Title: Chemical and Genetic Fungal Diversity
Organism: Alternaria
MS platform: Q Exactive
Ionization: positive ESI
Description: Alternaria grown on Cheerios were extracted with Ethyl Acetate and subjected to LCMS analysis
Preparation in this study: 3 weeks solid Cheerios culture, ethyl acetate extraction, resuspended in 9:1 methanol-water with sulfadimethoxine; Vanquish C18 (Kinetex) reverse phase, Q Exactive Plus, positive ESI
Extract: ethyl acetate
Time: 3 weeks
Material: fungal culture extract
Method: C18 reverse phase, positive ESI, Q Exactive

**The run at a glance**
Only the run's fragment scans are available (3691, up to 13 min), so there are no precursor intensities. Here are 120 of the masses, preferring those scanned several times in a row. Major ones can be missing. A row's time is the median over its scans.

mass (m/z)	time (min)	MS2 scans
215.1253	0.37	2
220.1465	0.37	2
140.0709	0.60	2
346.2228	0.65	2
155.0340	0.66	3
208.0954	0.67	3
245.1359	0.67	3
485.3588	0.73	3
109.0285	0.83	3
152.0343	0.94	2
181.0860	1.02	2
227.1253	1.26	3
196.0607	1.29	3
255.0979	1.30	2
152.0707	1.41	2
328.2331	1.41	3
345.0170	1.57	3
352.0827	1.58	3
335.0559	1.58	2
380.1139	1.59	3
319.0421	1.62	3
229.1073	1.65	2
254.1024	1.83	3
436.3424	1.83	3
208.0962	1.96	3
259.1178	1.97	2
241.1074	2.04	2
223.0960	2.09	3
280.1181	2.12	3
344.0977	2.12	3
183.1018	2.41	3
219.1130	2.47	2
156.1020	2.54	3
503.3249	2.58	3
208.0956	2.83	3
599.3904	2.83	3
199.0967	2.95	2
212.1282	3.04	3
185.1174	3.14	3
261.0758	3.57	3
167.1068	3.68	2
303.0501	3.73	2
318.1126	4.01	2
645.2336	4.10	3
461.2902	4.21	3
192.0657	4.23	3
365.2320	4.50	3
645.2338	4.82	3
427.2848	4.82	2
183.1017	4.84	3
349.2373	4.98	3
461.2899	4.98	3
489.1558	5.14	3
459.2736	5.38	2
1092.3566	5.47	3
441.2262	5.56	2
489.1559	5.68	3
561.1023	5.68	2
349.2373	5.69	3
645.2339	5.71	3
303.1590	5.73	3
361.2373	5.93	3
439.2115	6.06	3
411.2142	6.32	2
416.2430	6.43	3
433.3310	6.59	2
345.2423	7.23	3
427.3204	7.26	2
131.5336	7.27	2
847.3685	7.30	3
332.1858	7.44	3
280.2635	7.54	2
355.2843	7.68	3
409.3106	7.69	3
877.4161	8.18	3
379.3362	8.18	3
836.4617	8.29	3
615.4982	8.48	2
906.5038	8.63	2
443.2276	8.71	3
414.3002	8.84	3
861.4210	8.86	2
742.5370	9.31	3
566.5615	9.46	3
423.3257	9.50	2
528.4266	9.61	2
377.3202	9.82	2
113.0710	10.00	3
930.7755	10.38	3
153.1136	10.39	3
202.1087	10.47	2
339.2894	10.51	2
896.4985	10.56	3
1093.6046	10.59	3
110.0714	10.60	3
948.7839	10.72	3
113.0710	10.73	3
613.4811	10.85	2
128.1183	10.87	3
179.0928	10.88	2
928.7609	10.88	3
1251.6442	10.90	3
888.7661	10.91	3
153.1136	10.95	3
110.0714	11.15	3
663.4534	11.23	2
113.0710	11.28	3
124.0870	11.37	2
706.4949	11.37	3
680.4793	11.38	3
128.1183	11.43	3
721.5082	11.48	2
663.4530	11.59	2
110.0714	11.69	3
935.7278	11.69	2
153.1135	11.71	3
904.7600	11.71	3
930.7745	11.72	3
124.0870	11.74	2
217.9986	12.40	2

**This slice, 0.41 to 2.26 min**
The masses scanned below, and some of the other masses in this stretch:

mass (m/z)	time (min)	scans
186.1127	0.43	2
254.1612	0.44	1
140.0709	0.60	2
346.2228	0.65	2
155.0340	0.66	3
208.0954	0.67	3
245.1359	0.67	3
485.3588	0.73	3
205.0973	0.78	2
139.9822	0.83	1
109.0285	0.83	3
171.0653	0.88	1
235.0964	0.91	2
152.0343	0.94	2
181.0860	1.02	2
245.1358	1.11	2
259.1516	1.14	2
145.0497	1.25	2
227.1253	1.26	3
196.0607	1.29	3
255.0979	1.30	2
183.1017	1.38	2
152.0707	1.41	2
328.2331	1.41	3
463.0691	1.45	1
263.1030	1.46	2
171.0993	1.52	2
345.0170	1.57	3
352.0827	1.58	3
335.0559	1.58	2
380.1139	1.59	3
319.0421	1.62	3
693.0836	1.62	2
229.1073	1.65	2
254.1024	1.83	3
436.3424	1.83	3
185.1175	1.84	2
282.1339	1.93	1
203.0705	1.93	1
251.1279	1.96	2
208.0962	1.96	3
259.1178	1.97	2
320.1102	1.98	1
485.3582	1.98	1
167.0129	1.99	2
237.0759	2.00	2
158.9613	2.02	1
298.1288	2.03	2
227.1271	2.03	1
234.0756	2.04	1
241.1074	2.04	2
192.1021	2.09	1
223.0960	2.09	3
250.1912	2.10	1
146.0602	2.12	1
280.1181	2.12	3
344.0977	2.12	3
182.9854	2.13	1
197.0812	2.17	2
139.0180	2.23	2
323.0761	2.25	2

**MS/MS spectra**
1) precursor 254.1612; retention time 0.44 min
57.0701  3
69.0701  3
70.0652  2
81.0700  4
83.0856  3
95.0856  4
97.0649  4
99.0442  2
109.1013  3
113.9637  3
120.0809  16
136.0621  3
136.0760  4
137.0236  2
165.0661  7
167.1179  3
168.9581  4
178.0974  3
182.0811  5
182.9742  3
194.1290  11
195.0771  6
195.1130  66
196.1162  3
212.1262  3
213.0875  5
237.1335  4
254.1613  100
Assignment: Ion formula probably C11H20N5O2+. Estimated probability 0.58.
Peak formulas, by exact mass:
254.1613 = C11H20N5O2+ (precursor)
195.1130 = C10H15N2O2+ (CH5N3 lost)
194.1290 = C10H16N3O+ (CH4N2O lost)
178.0974 = C9H12N3O+ (C2H8N2O lost)
167.1179 = C9H15N2O+ (C2H5N3O lost)
165.0661 = C8H9N2O2+ (C3H11N3 lost)
136.0760 = C8H10NO+
136.0621 = C5H6N5+
120.0809 = C8H10N+
109.1013 = C8H13+
97.0649 = C6H9O+
95.0856 = C7H11+
83.0856 = C6H11+
81.0700 = C6H9+
69.0701 = C5H9+
57.0701 = C4H9+

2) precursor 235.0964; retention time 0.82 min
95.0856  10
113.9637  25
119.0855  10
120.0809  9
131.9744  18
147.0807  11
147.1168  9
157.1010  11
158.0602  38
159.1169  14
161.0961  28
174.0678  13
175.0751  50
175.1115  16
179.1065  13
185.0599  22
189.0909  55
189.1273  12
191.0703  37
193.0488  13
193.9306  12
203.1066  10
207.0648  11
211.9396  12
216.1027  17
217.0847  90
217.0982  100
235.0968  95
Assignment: Ion C13H15O4+, likely [M+H]+ of C13H14O4; structure open.

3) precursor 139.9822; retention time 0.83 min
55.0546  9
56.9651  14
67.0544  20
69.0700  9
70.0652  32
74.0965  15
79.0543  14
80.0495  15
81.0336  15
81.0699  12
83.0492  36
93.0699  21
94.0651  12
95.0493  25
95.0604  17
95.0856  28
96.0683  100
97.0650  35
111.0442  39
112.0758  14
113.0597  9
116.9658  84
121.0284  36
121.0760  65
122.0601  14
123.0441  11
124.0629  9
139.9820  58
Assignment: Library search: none. No formula scored well.

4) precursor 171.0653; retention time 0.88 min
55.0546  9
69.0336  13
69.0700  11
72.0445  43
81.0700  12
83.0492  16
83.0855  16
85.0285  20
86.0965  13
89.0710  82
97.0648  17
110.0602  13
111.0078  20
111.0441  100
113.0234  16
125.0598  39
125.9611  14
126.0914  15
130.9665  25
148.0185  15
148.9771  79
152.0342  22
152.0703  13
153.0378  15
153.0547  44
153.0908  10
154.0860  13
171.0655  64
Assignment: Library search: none. No formula scored well. Precursor loses H2O to 153.0547, CH2O2 to 125.0598, C2H4O2 to 111.0441, C2H2O3 to 97.0648. Small ions: 153.0547 C8H9O3+, 125.0598 C7H9O2+, 113.0234 C5H5O3+, 111.0441 C6H7O2+, 111.0078 C5H3O3+, 110.0602 C6H8NO+, 97.0648 C6H9O+, 89.0710 C3H9N2O+, 85.0285 C4H5O2+, 83.0855 C6H11+, 83.0492 C5H7O+, 81.0700 C6H9+, 69.0700 C5H9+, 69.0336 C4H5O+, 55.0546 C4H7+.

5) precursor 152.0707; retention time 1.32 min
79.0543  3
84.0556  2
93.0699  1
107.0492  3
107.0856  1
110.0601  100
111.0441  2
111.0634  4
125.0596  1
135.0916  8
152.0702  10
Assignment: Best structure, with high confidence: Acetaminophen, CC(=O)Nc1ccc(O)cc1 (C8H9NO2, [M+H]+). Estimated probability 0.90.
Chance of each structure for C8H9NO2 [M+H]+:
Acetaminophen, CC(=O)Nc1ccc(O)cc1 0.90
something else 0.10
Peak formulas, by exact mass:
152.0702 = C8H10NO2+ (precursor)
110.0601 = C6H8NO+ (C2H2O lost)

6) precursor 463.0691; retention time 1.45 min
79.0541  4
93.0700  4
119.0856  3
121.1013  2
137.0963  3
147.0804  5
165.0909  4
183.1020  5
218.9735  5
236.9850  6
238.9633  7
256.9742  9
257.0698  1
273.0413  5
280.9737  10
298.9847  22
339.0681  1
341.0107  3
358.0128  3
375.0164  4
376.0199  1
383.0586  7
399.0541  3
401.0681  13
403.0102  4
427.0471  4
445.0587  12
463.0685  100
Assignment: Level 4: C14H13ClF2N8O6 | [M+H]+.
Peak formulas, by exact mass:
463.0685 = C14H14ClF2N8O6+ (precursor)
445.0587 = C14H12ClF2N8O5+ (H2O lost)
427.0471 = C14H10ClF2N8O4+ (2 H2O lost)
403.0102 = C11H6ClF2N8O5+ (C3H8O lost)
401.0681 = C13H12ClF2N8O3+ (CH2O3 lost)
399.0541 = C13H10ClF2N8O3+ (CH2O2 + H2O lost)
383.0586 = C13H10ClF2N8O2+ (CH4O4 lost)
339.0681 = C12H10ClF2N8+
93.0700 = C7H9+
79.0541 = C6H7+

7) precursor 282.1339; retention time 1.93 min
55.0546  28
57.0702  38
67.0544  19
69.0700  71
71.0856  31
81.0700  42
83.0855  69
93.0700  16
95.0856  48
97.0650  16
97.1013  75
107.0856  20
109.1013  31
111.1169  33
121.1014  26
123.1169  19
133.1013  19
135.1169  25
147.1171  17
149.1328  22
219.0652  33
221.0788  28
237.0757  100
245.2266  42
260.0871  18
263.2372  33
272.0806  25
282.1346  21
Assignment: Ion C14H20NO5+, likely [M+NH4]+ of C14H16O5; structure open. Estimated probability 0.81.
Chance of each structure for C14H16O5 [M+NH4]+:
ethyl 4,6-dimethoxy-3-methyl-1-benzofuran-2-carboxylate, CCOC(=O)c1oc2cc(OC)cc(OC)c2c1C 0.12
CCOC(=O)c1c(C)oc2cc(OCC)c(O)cc12 0.08
ethyl 5,6-dimethoxy-2-methyl-1-benzofuran-3-carboxylate, CCOC(=O)c1c(C)oc2cc(OC)c(OC)cc12 0.08
something else 0.72
Peak formulas, by exact mass:
282.1346 = C14H20NO5+ (precursor)
237.0757 = C12H13O5+ (C2H7N lost)
219.0652 = C12H11O4+
149.1328 = C11H17+
147.1171 = C11H15+
135.1169 = C10H15+
133.1013 = C10H13+
123.1169 = C9H15+
121.1014 = C9H13+
111.1169 = C8H15+
109.1013 = C8H13+
107.0856 = C8H11+
97.1013 = C7H13+
97.0650 = C6H9O+
95.0856 = C7H11+
93.0700 = C7H9+
83.0855 = C6H11+
81.0700 = C6H9+
71.0856 = C5H11+
69.0700 = C5H9+
67.0544 = C5H7+
57.0702 = C4H9+
55.0546 = C4H7+

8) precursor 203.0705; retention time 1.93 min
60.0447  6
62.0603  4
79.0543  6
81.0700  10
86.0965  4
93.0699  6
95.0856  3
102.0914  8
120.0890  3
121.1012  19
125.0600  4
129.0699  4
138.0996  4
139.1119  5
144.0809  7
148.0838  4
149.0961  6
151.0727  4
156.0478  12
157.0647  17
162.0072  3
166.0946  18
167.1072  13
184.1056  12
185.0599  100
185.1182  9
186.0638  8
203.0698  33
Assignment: Ion C12H11O3+, likely [M+H]+ of C12H10O3; structure open. Estimated probability 0.74.
Peak formulas, by exact mass:
203.0698 = C12H11O3+ (precursor)
185.0599 = C12H9O2+ (H2O lost)
157.0647 = C11H9O+ (CH2O2 lost)
79.0543 = C6H7+

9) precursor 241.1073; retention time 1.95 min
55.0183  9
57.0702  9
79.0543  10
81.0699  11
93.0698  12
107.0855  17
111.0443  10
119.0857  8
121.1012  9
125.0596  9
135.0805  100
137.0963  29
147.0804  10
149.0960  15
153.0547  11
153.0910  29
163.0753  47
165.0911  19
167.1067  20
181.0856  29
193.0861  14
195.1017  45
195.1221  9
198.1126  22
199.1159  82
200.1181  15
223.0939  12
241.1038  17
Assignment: Ion C12H17O5+, likely [M+H]+ of C12H16O5; structure open. Estimated probability 0.89.
Peak formulas, by exact mass:
195.1017 = C11H15O3+ (CH2O2 lost)
193.0861 = C11H13O3+ (CH4O2 lost)
181.0856 = C10H13O3+ (C2H4O2 lost)
167.1067 = C10H15O2+ (C2H2O3 lost)
165.0911 = C10H13O2+ (C2H4O3 lost)
163.0753 = C10H11O2+ (C2H6O3 lost)
153.0910 = C9H13O2+ (C3H4O3 lost)
153.0547 = C8H9O3+ (C4H8O2 lost)
149.0960 = C10H13O+ (C2H4O4 lost)
147.0804 = C10H11O+ (C2H6O4 lost)
137.0963 = C9H13O+
135.0805 = C9H11O+
125.0596 = C7H9O2+
121.1012 = C9H13+
119.0857 = C9H11+
111.0443 = C6H7O2+
107.0855 = C8H11+
93.0698 = C7H9+
81.0699 = C6H9+
79.0543 = C6H7+
57.0702 = C4H9+
55.0183 = C3H3O+

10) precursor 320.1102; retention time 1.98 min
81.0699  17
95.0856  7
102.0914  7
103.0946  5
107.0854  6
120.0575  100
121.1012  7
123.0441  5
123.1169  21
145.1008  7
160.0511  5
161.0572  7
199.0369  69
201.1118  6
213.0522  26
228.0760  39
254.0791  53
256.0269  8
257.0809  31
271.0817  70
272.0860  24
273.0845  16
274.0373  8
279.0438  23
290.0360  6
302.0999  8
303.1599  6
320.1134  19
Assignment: Ion C14H19NNaO6+, likely [M+Na]+ of C14H19NO6; structure open. A better scan would help confirm this. Estimated probability 0.74.
Peak formulas, by exact mass:
320.1134 = C14H19NNaO6+ (precursor)
302.0999 = C14H17NNaO5+ (H2O lost)
228.0760 = C12H13NaO3+•
213.0522 = C11H10NaO3+
201.1118 = C10H17O4+
199.0369 = C10H8NaO3+
161.0572 = C8H10NaO2+
145.1008 = C11H13+
123.1169 = C9H15+
123.0441 = C7H7O2+
121.1012 = C9H13+
120.0575 = C8H8O+•
107.0854 = C8H11+
102.0914 = C5H12NO+
95.0856 = C7H11+
81.0699 = C6H9+

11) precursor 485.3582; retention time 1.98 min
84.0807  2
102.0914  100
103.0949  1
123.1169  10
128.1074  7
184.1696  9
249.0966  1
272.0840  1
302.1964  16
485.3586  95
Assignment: Likely CC1(C)CC(OC(=O)CCC(=O)OC2CC(C)(C)N(CCO)C(C)(C)C2)CC(C)(C)N1CCO (C26H48N2O6, [M+H]+). Estimated probability 0.72. Likely class: Piperidines.
Chance of each structure for C26H48N2O6 [M+H]+:
CC1(C)CC(OC(=O)CCC(=O)OC2CC(C)(C)N(CCO)C(C)(C)C2)CC(C)(C)N1CCO 0.72
CCON1C(C)(C)CC(OC(=O)CCC(=O)OC2CC(C)(C)N(OCC)C(C)(C)C2)CC1(C)C 0.04
something else 0.24
Peak formulas, by exact mass:
485.3586 = C26H49N2O6+ (precursor)
302.1964 = C15H28NO5+ (piece *OC(=O)CCC(=O)OC1CC(C)(C)N(CCO)C(C)(C)C1)
184.1696 = C11H22NO+ (piece *C1CC(C)(C)N(CCO)C(C)(C)C1)
128.1074 = C7H14NO+
123.1169 = C9H15+
102.0914 = C5H12NO+

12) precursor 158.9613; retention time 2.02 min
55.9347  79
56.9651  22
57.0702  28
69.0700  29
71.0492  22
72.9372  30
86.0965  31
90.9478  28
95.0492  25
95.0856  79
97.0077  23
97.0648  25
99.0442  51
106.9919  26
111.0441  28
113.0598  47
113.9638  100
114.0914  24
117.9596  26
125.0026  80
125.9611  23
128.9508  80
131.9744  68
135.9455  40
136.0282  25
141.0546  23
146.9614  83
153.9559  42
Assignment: Likely salt cluster ion. Estimated probability 0.97.

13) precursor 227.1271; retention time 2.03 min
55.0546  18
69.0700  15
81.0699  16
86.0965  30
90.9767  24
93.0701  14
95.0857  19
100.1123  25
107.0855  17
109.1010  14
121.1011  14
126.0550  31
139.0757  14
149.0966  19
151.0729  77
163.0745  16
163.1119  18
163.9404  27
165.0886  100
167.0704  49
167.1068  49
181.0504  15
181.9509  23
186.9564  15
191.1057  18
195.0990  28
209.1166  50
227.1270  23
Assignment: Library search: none. No formula scored well. Precursor loses H2O to 209.1166, C2H4O2 to 167.1068, CH2O2 + H2O to 163.1119, C5H8O4 to 95.0857. Small ions: 167.1068 C10H15O2+, 167.0704 C9H11O3+, 163.1119 C11H15O+, 149.0966 C10H13O+, 139.0757 C8H11O2+, 121.1011 C9H13+, 109.1010 C8H13+, 107.0855 C8H11+, 95.0857 C7H11+, 93.0701 C7H9+, 86.0965 C5H12N+, 81.0699 C6H9+, 69.0700 C5H9+, 55.0546 C4H7+. Possible markers: 86.0965 (leucine or isoleucine immonium).

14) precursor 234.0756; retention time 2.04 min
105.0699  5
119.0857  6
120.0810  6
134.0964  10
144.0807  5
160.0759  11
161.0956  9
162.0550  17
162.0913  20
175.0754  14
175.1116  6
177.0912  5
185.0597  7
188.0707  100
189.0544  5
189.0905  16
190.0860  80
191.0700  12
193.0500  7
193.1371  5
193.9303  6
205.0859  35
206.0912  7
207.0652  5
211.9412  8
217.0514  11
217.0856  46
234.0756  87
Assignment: Ion formula probably C12H12NO4+. A better scan would help confirm this. Estimated probability 0.78.
Peak formulas, by exact mass:
234.0756 = C12H12NO4+ (precursor)
207.0652 = C11H11O4+ (HCN lost)
193.0500 = C10H9O4+ (C2H3N lost)
191.0700 = C11H11O3+ (HNCO lost)
190.0860 = C11H12NO2+ (CO2 lost)
189.0544 = C11H9O3+ (CH3NO lost)
188.0707 = C11H10NO2+ (CH2O2 lost)
175.0754 = C11H11O2+ (CHNO2 lost)
162.0913 = C10H12NO+ (C2O3 lost)
162.0550 = C9H8NO2+ (C3H4O2 lost)
160.0759 = C10H10NO+ (C2H2O3 lost)
144.0807 = C10H10N+ (C2H2O4 lost)
134.0964 = C9H12N+ (C3O4 lost)
120.0810 = C8H10N+
119.0857 = C9H11+
105.0699 = C8H9+

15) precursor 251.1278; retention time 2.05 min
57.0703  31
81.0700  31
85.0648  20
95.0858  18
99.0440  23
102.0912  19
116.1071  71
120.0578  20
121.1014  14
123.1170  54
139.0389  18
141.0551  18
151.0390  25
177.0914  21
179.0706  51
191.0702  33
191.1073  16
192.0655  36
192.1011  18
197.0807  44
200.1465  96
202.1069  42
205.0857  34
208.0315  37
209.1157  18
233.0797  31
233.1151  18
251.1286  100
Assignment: Ion C14H19O4+, likely [M+H]+ of C14H18O4; structure open. Estimated probability 0.89.
Peak formulas, by exact mass:
251.1286 = C14H19O4+ (precursor)
205.0857 = C12H13O3+ (C2H6O lost)
197.0807 = C10H13O4+ (C4H6 lost)
191.1073 = C12H15O2+ (C2H4O2 lost)
191.0702 = C11H11O3+ (C3H8O lost)
179.0706 = C10H11O3+ (C4H8O lost)
177.0914 = C11H13O2+ (C3H6O2 lost)
151.0390 = C8H7O3+
141.0551 = C7H9O3+
139.0389 = C7H7O3+
123.1170 = C9H15+
121.1014 = C9H13+
120.0578 = C8H8O+•
99.0440 = C5H7O2+
95.0858 = C7H11+
85.0648 = C5H9O+
81.0700 = C6H9+
57.0703 = C4H9+

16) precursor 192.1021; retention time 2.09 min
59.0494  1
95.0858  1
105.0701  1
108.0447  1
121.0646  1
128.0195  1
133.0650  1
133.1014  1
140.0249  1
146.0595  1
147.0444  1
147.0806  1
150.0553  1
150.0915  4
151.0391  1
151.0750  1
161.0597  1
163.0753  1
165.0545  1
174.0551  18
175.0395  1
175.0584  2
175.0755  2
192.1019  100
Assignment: The ion is C11H14NO2+. A better scan would help confirm this.

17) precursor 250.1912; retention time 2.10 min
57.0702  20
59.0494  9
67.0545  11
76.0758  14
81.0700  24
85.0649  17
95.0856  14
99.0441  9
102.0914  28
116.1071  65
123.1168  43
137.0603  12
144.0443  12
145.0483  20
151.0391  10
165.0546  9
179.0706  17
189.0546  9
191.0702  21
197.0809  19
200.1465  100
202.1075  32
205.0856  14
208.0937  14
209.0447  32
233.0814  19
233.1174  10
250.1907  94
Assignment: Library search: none. No formula scored well. Small ions: 123.1168 C9H15+, 116.1071 C6H14NO+, 102.0914 C5H12NO+, 95.0856 C7H11+, 85.0649 C5H9O+, 81.0700 C6H9+, 76.0758 C3H10NO+, 67.0545 C5H7+, 59.0494 C3H7O+, 57.0702 C4H9+.

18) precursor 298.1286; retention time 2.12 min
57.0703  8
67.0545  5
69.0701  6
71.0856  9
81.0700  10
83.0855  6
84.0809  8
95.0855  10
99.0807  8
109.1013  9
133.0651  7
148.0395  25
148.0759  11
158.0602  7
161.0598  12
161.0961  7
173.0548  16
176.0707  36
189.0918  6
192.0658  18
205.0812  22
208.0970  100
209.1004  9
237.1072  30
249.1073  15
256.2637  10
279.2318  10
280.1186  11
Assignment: Elutes with scan 10, and together they fit one molecule, C14H19NO6, as [M+Na]+ there and [M+H]+ here. So this ion is probably C14H20NO6+.
Peak formulas, by exact mass:
280.1186 = C14H18NO5+ (H2O lost)
208.0970 = C11H14NO3+ (C3H6O3 lost)
192.0658 = C10H10NO3+
189.0918 = C12H13O2+
176.0707 = C10H10NO2+
161.0961 = C11H13O+
161.0598 = C10H9O2+
158.0602 = C10H8NO+
148.0759 = C9H10NO+
148.0395 = C8H6NO2+
133.0651 = C9H9O+
109.1013 = C8H13+
99.0807 = C6H11O+
95.0855 = C7H11+
84.0809 = C5H10N+
83.0855 = C6H11+
81.0700 = C6H9+
71.0856 = C5H11+
69.0701 = C5H9+
67.0545 = C5H7+
57.0703 = C4H9+

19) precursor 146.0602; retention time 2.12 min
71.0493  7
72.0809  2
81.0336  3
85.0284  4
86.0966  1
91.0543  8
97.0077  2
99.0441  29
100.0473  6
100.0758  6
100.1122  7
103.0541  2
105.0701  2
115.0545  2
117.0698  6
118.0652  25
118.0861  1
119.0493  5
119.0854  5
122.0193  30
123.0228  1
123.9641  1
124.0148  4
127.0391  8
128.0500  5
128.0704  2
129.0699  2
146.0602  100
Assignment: Ion formula probably C9H8NO+.

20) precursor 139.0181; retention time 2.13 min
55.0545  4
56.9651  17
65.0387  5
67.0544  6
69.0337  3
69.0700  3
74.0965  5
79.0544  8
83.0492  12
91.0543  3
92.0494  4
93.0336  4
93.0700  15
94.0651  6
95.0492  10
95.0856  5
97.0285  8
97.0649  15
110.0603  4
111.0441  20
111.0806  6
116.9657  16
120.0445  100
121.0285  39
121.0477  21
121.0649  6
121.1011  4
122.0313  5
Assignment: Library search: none. No formula scored well. Small ions: 65.0387 C5H5+.

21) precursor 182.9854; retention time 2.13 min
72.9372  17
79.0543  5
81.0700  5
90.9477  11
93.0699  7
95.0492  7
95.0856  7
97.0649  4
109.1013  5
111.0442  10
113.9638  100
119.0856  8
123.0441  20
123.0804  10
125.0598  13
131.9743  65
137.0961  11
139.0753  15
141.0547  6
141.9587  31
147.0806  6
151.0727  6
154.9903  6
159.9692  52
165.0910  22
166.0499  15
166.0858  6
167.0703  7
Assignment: Probably not a sample metabolite as such: iron adduct ion, FeC5H7N2O2+. A better scan would help confirm this. Estimated probability 0.92.

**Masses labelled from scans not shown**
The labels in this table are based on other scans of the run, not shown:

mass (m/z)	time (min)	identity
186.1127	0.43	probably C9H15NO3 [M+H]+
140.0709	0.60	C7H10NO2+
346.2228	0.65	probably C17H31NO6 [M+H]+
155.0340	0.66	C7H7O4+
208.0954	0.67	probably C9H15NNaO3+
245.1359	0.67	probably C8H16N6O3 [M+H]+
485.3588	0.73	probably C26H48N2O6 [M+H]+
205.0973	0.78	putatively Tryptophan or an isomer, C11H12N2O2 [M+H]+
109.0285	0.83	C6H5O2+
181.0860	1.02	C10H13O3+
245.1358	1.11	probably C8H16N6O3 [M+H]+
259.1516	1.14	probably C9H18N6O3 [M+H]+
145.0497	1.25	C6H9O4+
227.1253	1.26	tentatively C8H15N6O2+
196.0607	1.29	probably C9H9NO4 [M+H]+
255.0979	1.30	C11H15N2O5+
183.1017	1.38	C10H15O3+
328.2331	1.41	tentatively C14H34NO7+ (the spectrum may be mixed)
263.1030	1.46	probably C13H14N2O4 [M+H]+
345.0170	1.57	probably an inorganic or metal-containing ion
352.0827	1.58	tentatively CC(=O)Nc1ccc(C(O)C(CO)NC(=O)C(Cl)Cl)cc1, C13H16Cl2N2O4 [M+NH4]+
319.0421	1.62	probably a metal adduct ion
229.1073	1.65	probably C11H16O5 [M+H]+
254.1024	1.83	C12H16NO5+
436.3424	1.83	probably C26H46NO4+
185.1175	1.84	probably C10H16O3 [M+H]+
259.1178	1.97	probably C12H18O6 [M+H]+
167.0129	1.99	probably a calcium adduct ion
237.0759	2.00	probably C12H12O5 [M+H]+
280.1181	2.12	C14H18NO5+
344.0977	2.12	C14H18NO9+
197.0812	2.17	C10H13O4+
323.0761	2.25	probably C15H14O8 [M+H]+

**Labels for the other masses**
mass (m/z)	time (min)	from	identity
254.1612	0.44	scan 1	tentatively C11H20N5O2+
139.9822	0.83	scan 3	unknown
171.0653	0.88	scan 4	unknown
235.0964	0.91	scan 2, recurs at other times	probably C13H14O4 [M+H]+ (perhaps background, or a peak's tail)
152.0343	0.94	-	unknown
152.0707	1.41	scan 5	Acetaminophen, C8H9NO2 [M+H]+
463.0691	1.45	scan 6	probably C14H13ClF2N8O6 [M+H]+
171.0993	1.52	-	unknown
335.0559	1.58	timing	probably [M+H]+ of the molecule that gives 352.0827 (tentatively CC(=O)Nc1ccc(C(O)C(CO)NC(=O)C(Cl)Cl)cc1)
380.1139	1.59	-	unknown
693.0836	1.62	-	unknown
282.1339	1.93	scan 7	probably C14H16O5 [M+NH4]+
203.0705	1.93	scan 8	probably C12H10O3 [M+H]+
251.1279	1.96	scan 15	probably C14H18O4 [M+H]+
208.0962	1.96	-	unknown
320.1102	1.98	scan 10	probably C14H19NO6 [M+Na]+
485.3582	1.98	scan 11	likely CC1(C)CC(OC(=O)CCC(=O)OC2CC(C)(C)N(CCO)C(C)(C)C2)CC(C)(C)N1CCO, C26H48N2O6 [M+H]+, usually a lab contaminant
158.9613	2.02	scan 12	probably a salt cluster ion
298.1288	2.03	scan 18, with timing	probably [M+H]+ of the molecule that gives 320.1102 (C14H19NO6)
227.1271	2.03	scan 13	unknown
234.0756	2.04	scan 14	tentatively C12H12NO4+
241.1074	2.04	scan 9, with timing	probably [M+H-H2O]+ of the molecule that gives 259.1178 (C12H18O6)
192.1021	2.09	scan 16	probably C11H14NO2+
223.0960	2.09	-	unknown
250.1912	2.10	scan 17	unknown
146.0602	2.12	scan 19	tentatively C9H8NO+
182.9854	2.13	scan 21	probably an iron adduct ion
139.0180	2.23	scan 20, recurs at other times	unknown (perhaps background, or a peak's tail)

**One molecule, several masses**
- At 1.58 min, 2 masses probably come from one molecule, tentatively CC(=O)Nc1ccc(C(O)C(CO)NC(=O)C(Cl)Cl)cc1 (C13H16Cl2N2O4): 352.0827 [M+NH4]+ and 335.0559 [M+H]+.
- At 1.97 min, 2 masses probably come from one molecule, C12H18O6: 259.1178 [M+H]+ and 241.1074 [M+H-H2O]+.
- At 1.98 min, 2 masses probably come from one molecule, C14H19NO6: 320.1102 [M+Na]+ and 298.1288 [M+H]+.